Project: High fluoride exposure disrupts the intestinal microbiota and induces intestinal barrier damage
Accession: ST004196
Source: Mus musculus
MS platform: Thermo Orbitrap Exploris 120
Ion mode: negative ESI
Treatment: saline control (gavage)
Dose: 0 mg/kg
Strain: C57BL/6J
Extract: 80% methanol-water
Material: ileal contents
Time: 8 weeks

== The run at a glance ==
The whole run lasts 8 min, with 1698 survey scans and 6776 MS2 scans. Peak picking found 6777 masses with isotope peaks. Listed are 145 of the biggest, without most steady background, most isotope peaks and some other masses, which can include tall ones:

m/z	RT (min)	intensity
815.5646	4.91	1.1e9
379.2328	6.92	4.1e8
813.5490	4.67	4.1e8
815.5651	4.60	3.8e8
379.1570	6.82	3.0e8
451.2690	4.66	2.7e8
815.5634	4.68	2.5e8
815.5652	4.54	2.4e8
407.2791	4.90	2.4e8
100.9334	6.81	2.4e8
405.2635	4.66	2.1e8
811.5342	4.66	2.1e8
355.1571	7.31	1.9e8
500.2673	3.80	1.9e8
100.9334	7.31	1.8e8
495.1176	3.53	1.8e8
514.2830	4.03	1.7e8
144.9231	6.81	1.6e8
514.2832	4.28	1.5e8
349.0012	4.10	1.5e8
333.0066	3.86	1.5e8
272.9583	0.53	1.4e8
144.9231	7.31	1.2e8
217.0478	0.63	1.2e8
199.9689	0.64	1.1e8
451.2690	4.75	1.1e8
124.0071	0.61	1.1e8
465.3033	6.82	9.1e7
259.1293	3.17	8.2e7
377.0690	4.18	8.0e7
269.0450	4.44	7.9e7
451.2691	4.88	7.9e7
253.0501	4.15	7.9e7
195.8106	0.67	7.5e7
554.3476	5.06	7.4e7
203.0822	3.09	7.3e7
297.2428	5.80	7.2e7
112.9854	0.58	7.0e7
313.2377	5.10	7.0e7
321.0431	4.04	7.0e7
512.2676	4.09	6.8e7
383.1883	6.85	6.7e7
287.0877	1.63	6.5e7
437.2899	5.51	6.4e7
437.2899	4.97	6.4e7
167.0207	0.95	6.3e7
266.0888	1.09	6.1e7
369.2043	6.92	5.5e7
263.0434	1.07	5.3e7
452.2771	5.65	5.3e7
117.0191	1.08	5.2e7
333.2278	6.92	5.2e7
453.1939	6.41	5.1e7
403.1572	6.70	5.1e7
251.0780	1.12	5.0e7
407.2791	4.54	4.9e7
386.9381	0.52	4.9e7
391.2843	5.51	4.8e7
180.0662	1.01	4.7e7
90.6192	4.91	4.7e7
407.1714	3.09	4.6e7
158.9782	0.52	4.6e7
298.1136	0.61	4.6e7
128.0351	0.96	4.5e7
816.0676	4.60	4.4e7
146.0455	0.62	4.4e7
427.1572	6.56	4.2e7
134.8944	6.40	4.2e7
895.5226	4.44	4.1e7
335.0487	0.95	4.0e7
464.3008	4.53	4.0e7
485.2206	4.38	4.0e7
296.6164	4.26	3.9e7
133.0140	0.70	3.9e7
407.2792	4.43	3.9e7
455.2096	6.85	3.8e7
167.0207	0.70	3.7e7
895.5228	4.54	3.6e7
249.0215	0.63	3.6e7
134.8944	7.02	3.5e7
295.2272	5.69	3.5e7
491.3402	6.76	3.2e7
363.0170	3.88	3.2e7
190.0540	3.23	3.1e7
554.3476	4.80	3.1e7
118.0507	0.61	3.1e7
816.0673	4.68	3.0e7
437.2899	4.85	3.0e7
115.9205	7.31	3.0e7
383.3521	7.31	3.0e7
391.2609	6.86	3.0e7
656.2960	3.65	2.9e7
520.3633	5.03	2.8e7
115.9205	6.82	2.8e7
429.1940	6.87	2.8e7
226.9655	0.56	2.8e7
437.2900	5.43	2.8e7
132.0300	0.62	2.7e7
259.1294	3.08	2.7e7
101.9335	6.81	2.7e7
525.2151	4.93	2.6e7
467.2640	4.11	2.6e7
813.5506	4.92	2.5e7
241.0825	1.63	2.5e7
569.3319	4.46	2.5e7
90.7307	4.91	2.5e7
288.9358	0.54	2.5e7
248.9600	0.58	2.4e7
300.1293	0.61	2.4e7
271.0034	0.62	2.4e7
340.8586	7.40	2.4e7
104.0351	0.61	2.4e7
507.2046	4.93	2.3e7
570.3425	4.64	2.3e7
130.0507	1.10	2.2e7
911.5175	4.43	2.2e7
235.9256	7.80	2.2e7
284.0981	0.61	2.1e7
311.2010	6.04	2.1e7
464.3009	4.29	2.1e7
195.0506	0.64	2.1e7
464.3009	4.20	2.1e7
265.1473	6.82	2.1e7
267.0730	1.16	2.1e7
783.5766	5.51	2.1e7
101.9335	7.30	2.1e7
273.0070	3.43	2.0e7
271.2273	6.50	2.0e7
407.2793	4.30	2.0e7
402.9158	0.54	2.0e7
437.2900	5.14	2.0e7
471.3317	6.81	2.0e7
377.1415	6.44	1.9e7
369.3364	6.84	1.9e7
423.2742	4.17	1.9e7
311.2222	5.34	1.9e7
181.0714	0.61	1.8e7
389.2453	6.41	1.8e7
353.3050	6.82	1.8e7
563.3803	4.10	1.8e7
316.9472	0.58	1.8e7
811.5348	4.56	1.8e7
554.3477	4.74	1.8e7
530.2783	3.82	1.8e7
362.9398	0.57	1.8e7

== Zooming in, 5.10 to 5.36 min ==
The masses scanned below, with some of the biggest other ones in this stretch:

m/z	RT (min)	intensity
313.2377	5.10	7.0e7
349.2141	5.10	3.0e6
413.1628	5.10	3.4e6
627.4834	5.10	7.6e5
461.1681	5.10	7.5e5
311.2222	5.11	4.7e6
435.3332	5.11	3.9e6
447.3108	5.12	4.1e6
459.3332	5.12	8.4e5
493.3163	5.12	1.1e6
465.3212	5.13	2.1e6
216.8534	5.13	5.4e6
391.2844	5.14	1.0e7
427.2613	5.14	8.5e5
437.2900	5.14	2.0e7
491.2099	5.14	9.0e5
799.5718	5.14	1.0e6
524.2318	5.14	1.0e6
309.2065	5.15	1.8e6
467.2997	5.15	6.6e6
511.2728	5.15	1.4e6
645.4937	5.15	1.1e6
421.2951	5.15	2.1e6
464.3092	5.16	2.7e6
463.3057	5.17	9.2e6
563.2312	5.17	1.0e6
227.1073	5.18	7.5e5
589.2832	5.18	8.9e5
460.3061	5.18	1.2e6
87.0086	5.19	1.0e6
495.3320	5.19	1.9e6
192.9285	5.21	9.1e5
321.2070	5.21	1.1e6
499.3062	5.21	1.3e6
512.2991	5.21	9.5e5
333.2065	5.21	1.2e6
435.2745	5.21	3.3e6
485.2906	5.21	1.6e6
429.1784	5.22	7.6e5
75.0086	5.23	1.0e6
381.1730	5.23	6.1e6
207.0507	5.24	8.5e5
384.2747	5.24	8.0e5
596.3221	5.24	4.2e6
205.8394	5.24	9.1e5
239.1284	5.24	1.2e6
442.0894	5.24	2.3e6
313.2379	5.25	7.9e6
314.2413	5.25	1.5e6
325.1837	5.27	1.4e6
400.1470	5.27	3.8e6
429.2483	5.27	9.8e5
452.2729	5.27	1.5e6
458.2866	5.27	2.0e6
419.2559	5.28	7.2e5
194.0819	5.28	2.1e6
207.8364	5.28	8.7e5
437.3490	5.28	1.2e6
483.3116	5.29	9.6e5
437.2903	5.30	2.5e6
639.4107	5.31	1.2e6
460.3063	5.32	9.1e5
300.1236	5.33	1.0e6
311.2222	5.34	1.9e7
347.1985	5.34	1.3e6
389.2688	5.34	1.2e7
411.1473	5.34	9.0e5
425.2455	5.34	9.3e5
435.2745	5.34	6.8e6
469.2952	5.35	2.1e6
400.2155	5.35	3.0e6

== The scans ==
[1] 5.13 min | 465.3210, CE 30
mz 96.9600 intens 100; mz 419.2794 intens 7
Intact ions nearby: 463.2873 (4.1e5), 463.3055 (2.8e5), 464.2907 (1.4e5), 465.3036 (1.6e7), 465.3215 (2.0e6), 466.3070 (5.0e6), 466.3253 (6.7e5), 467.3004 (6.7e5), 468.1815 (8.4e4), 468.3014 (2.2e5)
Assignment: Best ion formula, uncertain: C27H45O6-. This scan alone may not settle the call. The spectrum may be mixed.

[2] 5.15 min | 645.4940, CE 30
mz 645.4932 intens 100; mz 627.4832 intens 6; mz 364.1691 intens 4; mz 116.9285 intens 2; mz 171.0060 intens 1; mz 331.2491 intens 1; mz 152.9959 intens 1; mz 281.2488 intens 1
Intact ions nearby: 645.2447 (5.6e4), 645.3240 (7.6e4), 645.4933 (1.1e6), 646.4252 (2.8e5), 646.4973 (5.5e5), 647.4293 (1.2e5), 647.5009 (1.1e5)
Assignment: Best ion formula, uncertain: C36H69O9-. This scan alone may not settle the call.

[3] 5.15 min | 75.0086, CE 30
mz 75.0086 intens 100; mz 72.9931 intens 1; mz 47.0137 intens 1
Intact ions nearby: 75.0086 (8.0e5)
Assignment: Composition C2H3O3-; not identified further. This scan alone may not settle the call.

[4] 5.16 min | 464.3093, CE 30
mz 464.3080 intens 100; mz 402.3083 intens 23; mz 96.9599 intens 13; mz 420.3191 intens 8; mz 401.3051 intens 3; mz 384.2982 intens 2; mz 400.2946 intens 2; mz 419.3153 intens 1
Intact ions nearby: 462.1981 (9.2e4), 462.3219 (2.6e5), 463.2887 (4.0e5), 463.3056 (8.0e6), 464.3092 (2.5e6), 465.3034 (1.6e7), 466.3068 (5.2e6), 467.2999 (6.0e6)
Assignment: Composition C27H43O6-; not identified further. The selected precursor is its M+1 isotope peak.

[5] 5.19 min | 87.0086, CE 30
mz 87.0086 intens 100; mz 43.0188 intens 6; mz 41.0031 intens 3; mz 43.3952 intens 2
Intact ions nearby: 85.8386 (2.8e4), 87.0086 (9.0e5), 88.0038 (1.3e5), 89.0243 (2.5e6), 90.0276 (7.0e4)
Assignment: Composition C3H3O3-; not identified further. (p = 1.00).
Peaks:
- 41.0031 C2HO- (CH2O2 lost)
- 43.0188 C2H3O- (CO2 lost)
- 87.0086 C3H3O3- (precursor)

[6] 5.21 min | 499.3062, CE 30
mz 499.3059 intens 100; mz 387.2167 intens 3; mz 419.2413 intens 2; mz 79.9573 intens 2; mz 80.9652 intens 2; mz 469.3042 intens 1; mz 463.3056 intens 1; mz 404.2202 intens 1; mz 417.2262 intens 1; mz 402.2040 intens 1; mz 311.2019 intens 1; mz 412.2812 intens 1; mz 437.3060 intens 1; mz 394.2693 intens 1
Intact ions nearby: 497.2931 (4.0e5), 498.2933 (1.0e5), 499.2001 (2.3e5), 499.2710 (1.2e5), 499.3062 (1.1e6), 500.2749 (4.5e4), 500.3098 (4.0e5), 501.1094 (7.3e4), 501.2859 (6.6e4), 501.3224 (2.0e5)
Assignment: Composition C30H43O6-; not identified further. This scan alone may not settle the call.

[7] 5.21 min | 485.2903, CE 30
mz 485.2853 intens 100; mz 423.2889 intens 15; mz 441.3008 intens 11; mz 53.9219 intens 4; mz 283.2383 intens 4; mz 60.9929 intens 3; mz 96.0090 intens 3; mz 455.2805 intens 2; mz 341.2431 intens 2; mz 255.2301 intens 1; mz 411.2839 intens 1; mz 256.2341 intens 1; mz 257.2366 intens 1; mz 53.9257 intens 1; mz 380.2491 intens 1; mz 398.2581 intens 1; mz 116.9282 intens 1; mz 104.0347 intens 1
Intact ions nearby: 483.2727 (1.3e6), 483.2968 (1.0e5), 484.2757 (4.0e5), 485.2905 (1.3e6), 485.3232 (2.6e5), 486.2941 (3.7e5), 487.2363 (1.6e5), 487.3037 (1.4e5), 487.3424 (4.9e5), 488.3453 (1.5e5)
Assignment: Losses from the precursor: CH2O to 455.2805, CO2 to 441.3008. No formula scored well. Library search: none.

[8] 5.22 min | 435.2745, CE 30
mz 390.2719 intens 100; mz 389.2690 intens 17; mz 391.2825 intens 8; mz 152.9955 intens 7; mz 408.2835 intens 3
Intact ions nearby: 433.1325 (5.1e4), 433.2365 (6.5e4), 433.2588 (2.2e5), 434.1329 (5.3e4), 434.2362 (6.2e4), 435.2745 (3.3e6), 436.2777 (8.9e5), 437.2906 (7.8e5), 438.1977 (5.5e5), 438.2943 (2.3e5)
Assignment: Best ion formula, uncertain: C25H39O6-. Much of the strong signal is not assigned to this ion.

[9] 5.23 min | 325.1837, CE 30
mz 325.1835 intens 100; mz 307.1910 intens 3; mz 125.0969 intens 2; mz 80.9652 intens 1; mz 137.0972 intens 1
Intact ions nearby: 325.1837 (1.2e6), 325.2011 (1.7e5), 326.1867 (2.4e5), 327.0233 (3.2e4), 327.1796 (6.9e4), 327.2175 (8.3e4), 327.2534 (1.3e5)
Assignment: Best ion formula, uncertain: C18H29O3S-. This scan alone may not settle the call. (p = 0.75).
Ranked candidates for C18H30O3S [M-H]-:
- 2-dodecylbenzenesulfonic acid, CCCCCCCCCCCCc1ccccc1S(=O)(=O)O 0.18
- not listed 0.82
Peaks:
- 80.9652 HO3S-
- 125.0969 C8H13O-
- 137.0972 C9H13O-
- 325.1835 C18H29O3S- (precursor)

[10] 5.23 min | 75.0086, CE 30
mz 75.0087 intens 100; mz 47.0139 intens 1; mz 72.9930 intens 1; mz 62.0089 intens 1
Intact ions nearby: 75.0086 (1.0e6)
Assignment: Ion C2H3O3-, likely [M-H]- of C2H4O3; structure open.

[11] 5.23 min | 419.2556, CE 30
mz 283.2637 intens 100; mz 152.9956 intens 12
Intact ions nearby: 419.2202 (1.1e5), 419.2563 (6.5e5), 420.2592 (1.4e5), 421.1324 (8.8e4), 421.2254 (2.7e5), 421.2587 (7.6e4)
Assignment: Tentatively CPA(18:0/0:0), CCCCCCCCCCCCCCCCCC(=O)OCC1COP(=O)(O)O1 or a related isomer (C21H41O6P, [M-H]-). (p = 0.59).
Peaks:
- 152.9956 C3H6O5P-
- 283.2637 C18H35O2-

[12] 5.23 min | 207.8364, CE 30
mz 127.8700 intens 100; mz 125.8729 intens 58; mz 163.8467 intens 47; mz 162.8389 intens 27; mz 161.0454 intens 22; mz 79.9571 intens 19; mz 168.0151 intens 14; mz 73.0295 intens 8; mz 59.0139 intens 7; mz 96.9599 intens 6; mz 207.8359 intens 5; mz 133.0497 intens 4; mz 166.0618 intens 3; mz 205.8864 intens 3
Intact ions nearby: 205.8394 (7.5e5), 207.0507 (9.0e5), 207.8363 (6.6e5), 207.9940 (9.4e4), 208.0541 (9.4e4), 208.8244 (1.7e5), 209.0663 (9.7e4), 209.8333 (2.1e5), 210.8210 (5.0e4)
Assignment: Likely inorganic or metal-containing ion. (p = 0.80) The spectrum may be mixed.

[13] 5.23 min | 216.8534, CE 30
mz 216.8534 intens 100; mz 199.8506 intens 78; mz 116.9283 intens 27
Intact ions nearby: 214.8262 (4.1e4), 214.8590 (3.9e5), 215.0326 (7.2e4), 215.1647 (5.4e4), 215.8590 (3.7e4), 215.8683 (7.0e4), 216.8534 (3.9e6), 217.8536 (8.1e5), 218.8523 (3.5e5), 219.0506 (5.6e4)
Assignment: Likely inorganic or metal-containing ion. (p = 0.80)

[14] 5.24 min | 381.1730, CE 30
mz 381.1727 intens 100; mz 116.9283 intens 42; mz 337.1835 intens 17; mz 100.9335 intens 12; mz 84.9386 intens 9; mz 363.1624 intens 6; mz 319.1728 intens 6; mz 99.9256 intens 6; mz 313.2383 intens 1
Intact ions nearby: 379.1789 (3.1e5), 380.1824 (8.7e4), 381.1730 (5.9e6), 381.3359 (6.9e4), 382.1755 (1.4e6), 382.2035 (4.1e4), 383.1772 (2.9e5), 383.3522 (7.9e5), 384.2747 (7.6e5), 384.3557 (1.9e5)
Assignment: Probably not a sample metabolite as such: chromium adduct ion, CrC18H33O5-. (p = 0.50)

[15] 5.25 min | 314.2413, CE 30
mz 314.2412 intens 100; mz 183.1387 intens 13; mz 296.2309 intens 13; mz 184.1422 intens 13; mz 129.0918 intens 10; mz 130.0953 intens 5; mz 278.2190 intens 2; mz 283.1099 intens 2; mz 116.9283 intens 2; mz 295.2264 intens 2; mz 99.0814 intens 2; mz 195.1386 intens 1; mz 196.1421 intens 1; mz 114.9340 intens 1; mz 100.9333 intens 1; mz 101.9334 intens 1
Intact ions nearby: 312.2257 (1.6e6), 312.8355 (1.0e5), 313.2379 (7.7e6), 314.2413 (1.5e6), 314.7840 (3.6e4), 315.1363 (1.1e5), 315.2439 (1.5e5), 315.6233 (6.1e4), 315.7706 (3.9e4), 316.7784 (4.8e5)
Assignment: Composition C18H33O4-; not identified further. The selected precursor is its M+1 isotope peak.

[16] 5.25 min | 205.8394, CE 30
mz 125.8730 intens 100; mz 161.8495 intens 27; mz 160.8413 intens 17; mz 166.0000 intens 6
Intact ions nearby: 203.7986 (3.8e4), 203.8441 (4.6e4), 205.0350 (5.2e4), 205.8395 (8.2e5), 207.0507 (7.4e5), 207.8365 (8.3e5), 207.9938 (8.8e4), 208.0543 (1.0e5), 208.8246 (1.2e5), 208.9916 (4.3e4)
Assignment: Likely inorganic or metal-containing ion. (p = 0.80)

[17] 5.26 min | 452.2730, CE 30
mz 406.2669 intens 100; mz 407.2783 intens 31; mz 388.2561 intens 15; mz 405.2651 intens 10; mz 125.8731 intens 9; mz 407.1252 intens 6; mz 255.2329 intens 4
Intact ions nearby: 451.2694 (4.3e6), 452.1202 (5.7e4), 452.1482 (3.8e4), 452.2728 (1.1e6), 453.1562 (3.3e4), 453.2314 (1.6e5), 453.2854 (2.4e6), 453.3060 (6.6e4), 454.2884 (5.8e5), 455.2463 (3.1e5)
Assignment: Composition C25H39O7-; not identified further. The selected precursor is its M+1 isotope peak.

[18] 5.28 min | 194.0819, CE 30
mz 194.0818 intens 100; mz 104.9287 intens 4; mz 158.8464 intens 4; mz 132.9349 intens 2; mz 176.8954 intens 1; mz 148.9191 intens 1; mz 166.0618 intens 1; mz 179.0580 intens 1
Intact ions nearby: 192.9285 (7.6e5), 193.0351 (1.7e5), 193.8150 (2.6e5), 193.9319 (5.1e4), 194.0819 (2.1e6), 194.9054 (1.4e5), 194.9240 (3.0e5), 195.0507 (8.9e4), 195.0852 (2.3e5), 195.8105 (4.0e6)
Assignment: Likely inorganic or metal-containing ion. (p = 0.80)

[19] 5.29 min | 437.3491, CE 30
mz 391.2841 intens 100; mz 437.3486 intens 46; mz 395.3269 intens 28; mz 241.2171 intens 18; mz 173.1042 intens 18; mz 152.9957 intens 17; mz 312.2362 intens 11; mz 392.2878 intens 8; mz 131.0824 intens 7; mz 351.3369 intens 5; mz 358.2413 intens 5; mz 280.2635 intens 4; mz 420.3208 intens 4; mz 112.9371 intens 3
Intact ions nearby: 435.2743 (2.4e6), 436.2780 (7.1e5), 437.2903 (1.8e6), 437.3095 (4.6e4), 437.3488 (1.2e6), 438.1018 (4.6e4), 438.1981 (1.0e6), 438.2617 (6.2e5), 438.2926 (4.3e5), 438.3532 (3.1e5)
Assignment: A weak lead: FA 18:1 amide of arginine, C24H46N4O3, [M-H]-. (p = 0.68) The spectrum may be mixed.
Peaks:
- 131.0824 C5H11N2O2-
- 173.1042 C6H13N4O2-
- 241.2171 C15H29O2-
- 351.3369 C22H43N2O- (C2H2N2O2 lost)
- 391.2841 C22H37N3O3-•
- 395.3269 C23H43N2O3- (CH2N2 lost)
- 437.3486 C24H45N4O3- (precursor)

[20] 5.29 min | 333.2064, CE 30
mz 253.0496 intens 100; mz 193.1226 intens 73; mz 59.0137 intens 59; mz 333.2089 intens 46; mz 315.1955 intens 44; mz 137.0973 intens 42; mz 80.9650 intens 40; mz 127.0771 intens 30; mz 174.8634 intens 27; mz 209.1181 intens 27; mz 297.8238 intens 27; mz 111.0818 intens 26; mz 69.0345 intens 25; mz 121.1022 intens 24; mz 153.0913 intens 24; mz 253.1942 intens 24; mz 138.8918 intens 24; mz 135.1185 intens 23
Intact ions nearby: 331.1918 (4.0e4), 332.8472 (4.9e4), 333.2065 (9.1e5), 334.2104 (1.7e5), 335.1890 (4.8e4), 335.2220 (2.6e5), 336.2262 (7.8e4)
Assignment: Composition C20H29O4-; not identified further. (p = 0.94).
Ranked candidates for C20H30O4 [M-H]-:
- 8-J2-IsoP, CCCCCC1C(=O)C=CC1C=CC(O)CC=CCCCC(=O)O 0.11
- C=C1CCC2C(=C(C)C)C(=O)CC2(C)CC2OC2(C)CCC1OO 0.05
- not listed 0.84
Peaks:
- 59.0137 C2H3O2-
- 69.0345 C4H5O-
- 111.0818 C7H11O-
- 121.1022 C9H13-
- 127.0771 C7H11O2-
- 135.1185 C10H15-
- 137.0973 C9H13O-
- 153.0913 C9H13O2-
- 193.1226 C12H17O2-
- 209.1181 C12H17O3-
- 315.1955 C20H27O3- (H2O lost)
- 333.2089 C20H29O4- (precursor)

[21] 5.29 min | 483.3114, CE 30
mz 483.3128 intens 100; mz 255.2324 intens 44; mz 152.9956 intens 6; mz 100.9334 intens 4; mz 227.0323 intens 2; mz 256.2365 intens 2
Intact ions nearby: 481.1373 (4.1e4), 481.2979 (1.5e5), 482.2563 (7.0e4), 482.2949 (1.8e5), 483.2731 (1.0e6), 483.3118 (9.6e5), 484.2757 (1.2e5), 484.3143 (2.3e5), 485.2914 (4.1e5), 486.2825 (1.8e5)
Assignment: Best ion formula, uncertain: C30H43O5-. Another ion of the same compound would help confirm this. (p = 0.51) The spectrum may be mixed.
Peaks:
- 255.2324 C16H31O2-
- 483.3128 C30H43O5- (precursor)

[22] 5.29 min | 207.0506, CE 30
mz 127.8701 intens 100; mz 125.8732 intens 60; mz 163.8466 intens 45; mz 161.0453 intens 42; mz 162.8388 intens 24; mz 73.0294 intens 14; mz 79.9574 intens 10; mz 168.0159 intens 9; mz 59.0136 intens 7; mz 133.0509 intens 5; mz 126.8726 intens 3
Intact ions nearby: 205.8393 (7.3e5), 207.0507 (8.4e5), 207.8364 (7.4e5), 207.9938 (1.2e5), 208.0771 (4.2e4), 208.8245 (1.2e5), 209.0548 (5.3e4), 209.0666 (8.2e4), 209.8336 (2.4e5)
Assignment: Best ion formula, uncertain: C7H11O7-. Much of the strong signal is not assigned to this ion.

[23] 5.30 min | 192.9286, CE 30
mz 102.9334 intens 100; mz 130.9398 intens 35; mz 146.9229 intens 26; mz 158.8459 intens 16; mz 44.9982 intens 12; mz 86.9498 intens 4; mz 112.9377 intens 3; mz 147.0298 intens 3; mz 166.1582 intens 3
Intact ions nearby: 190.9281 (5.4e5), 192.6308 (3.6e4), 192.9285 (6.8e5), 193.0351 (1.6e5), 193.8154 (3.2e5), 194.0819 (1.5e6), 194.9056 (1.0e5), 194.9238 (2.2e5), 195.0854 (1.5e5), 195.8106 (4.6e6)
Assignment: Likely inorganic or metal-containing ion. (p = 0.80)

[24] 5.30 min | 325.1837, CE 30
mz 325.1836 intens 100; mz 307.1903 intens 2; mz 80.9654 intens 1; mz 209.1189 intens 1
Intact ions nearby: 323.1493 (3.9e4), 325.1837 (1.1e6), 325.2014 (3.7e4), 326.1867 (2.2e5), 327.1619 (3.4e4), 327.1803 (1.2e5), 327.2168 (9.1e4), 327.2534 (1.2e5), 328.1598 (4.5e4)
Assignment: Best ion formula, uncertain: C18H29O3S-. This scan alone may not settle the call.

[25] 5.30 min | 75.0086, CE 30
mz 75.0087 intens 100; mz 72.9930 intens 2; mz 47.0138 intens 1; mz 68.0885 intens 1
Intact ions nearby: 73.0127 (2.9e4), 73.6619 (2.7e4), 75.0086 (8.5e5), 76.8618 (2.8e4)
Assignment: Composition C2H3O3-; not identified further. Possibly formed in the source.

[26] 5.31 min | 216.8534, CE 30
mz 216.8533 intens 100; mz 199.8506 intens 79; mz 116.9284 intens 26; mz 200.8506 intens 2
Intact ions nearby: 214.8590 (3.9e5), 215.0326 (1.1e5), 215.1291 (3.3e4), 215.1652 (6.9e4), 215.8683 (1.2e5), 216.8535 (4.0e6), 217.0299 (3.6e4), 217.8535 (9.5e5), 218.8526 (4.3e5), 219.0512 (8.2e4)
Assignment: Likely inorganic or metal-containing ion. (p = 0.80)

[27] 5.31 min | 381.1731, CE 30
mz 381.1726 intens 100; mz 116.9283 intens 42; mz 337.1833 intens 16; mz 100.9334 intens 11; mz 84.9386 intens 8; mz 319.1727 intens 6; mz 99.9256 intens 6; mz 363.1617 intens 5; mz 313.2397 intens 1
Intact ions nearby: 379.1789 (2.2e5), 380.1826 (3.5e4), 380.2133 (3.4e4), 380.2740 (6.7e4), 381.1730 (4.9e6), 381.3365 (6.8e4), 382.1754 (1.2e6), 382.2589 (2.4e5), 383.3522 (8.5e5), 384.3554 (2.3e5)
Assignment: Probably not a sample metabolite as such: chromium adduct ion, CrC18H33O5-. (p = 0.50)

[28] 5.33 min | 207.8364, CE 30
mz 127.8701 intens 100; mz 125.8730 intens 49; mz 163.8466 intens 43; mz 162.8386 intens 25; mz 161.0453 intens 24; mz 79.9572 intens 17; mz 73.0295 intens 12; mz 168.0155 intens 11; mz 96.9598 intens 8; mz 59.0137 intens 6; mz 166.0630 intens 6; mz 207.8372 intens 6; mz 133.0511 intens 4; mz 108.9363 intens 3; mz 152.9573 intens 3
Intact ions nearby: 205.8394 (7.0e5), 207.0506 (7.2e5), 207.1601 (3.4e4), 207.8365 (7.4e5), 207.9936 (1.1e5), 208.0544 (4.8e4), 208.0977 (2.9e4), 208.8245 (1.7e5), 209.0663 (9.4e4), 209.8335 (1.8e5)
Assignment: Likely inorganic or metal-containing ion. (p = 0.80) The spectrum may be mixed.

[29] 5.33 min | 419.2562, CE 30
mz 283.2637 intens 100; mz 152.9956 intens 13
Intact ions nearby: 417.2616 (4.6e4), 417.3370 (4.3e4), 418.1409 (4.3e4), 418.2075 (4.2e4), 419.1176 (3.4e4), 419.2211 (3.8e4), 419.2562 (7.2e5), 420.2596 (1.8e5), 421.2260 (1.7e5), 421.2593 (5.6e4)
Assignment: Tentatively CPA(18:0/0:0), CCCCCCCCCCCCCCCCCC(=O)OCC1COP(=O)(O)O1 or a related isomer (C21H41O6P, [M-H]-). (p = 0.59). Class: Glycerophospholipids.
Peaks:
- 152.9956 C3H6O5P-
- 283.2637 C18H35O2-

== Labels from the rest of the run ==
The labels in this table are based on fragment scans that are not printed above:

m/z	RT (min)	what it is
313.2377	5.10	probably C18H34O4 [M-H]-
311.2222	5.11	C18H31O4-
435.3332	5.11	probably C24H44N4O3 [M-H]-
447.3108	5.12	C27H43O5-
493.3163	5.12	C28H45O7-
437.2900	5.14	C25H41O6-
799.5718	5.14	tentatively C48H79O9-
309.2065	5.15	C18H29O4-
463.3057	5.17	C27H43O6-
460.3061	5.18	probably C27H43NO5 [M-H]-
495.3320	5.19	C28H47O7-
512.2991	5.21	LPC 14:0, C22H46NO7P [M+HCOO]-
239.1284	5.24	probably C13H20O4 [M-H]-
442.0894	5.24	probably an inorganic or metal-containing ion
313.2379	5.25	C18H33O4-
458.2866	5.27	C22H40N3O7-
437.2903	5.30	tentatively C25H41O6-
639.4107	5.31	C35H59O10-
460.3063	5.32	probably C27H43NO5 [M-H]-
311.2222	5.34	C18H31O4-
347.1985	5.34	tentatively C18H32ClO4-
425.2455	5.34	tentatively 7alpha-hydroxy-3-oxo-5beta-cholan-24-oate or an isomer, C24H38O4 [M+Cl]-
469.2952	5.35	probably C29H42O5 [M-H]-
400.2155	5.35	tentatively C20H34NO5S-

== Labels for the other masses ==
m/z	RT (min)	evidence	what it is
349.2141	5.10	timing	probably [M+Cl]- of the molecule that gives 313.2377 (C18H34O4)
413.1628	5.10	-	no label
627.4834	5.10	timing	probably [2M-H]- of the molecule that gives 313.2377 (C18H34O4)
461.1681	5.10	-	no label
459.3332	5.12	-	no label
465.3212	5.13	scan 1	tentatively C27H45O6- (the spectrum may be mixed)
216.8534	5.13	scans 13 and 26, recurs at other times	probably an inorganic or metal-containing ion (perhaps background, or a peak's tail)
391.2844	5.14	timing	probably [M-H]- of the molecule that gives 437.2900 (C24H40O4)
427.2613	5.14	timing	probably [M+Cl]- of the molecule that gives 437.2900 (C24H40O4)
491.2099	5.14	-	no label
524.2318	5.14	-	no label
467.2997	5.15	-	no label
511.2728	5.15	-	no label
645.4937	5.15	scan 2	tentatively C36H69O9-
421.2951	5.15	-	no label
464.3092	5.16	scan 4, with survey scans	probably an isotope peak of 463.3057
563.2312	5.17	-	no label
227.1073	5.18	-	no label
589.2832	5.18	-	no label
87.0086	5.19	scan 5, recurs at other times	C3H3O3- (perhaps background, or a peak's tail)
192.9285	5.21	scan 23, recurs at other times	probably an inorganic or metal-containing ion (perhaps background, or a peak's tail)
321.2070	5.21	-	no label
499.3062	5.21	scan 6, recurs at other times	probably C30H43O6- (perhaps background, or a peak's tail)
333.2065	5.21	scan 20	C20H29O4-
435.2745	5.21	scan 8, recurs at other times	tentatively C25H39O6- (the spectrum may be mixed) (perhaps background, or a peak's tail)
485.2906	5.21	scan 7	no label
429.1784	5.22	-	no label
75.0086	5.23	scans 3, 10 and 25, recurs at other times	probably C2H4O3 [M-H]- (perhaps background, or a peak's tail)
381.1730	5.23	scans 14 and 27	probably a chromium adduct ion
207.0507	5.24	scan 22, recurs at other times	tentatively C7H11O7- (the spectrum may be mixed) (perhaps background, or a peak's tail)
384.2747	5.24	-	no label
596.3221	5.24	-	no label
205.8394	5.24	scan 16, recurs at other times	probably an inorganic or metal-containing ion (perhaps background, or a peak's tail)
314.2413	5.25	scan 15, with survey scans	probably an isotope peak of 313.2379
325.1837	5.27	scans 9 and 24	tentatively C18H29O3S-
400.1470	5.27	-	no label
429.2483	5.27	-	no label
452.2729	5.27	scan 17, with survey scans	probably an isotope peak of 451.2693
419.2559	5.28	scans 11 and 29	tentatively CPA(18:0/0:0) or an isomer, C21H41O6P [M-H]-
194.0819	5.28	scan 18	probably an inorganic or metal-containing ion
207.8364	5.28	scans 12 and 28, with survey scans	probably an isotope peak of 205.8394
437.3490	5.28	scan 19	tentatively FA 18:1 amide of arginine, C24H46N4O3 [M-H]- (the spectrum may be mixed)
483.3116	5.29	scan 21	tentatively C30H43O5- (the spectrum may be mixed)
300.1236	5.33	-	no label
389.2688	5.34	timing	probably [M-H]- of the molecule that gives 425.2455 (tentatively 7alpha-hydroxy-3-oxo-5beta-cholan-24-oate or an isomer)
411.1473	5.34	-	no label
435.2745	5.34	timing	probably [M+HCOO]- of the molecule that gives 425.2455 (tentatively 7alpha-hydroxy-3-oxo-5beta-cholan-24-oate or an isomer)

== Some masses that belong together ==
- At 5.10 min, 3 masses probably come from one molecule, C18H34O4: 313.2377 [M-H]-, 349.2141 [M+Cl]- and 627.4834 [2M-H]-.
- At 5.14 min, 3 masses probably come from one molecule, C24H40O4: 437.2900 [M+HCOO]-, 391.2844 [M-H]- and 427.2613 [M+Cl]-.
- At 5.34 min, 3 masses probably come from one molecule, tentatively 7alpha-hydroxy-3-oxo-5beta-cholan-24-oate or an isomer (C24H38O4): 425.2455 [M+Cl]-, 389.2688 [M-H]- and 435.2745 [M+HCOO]-.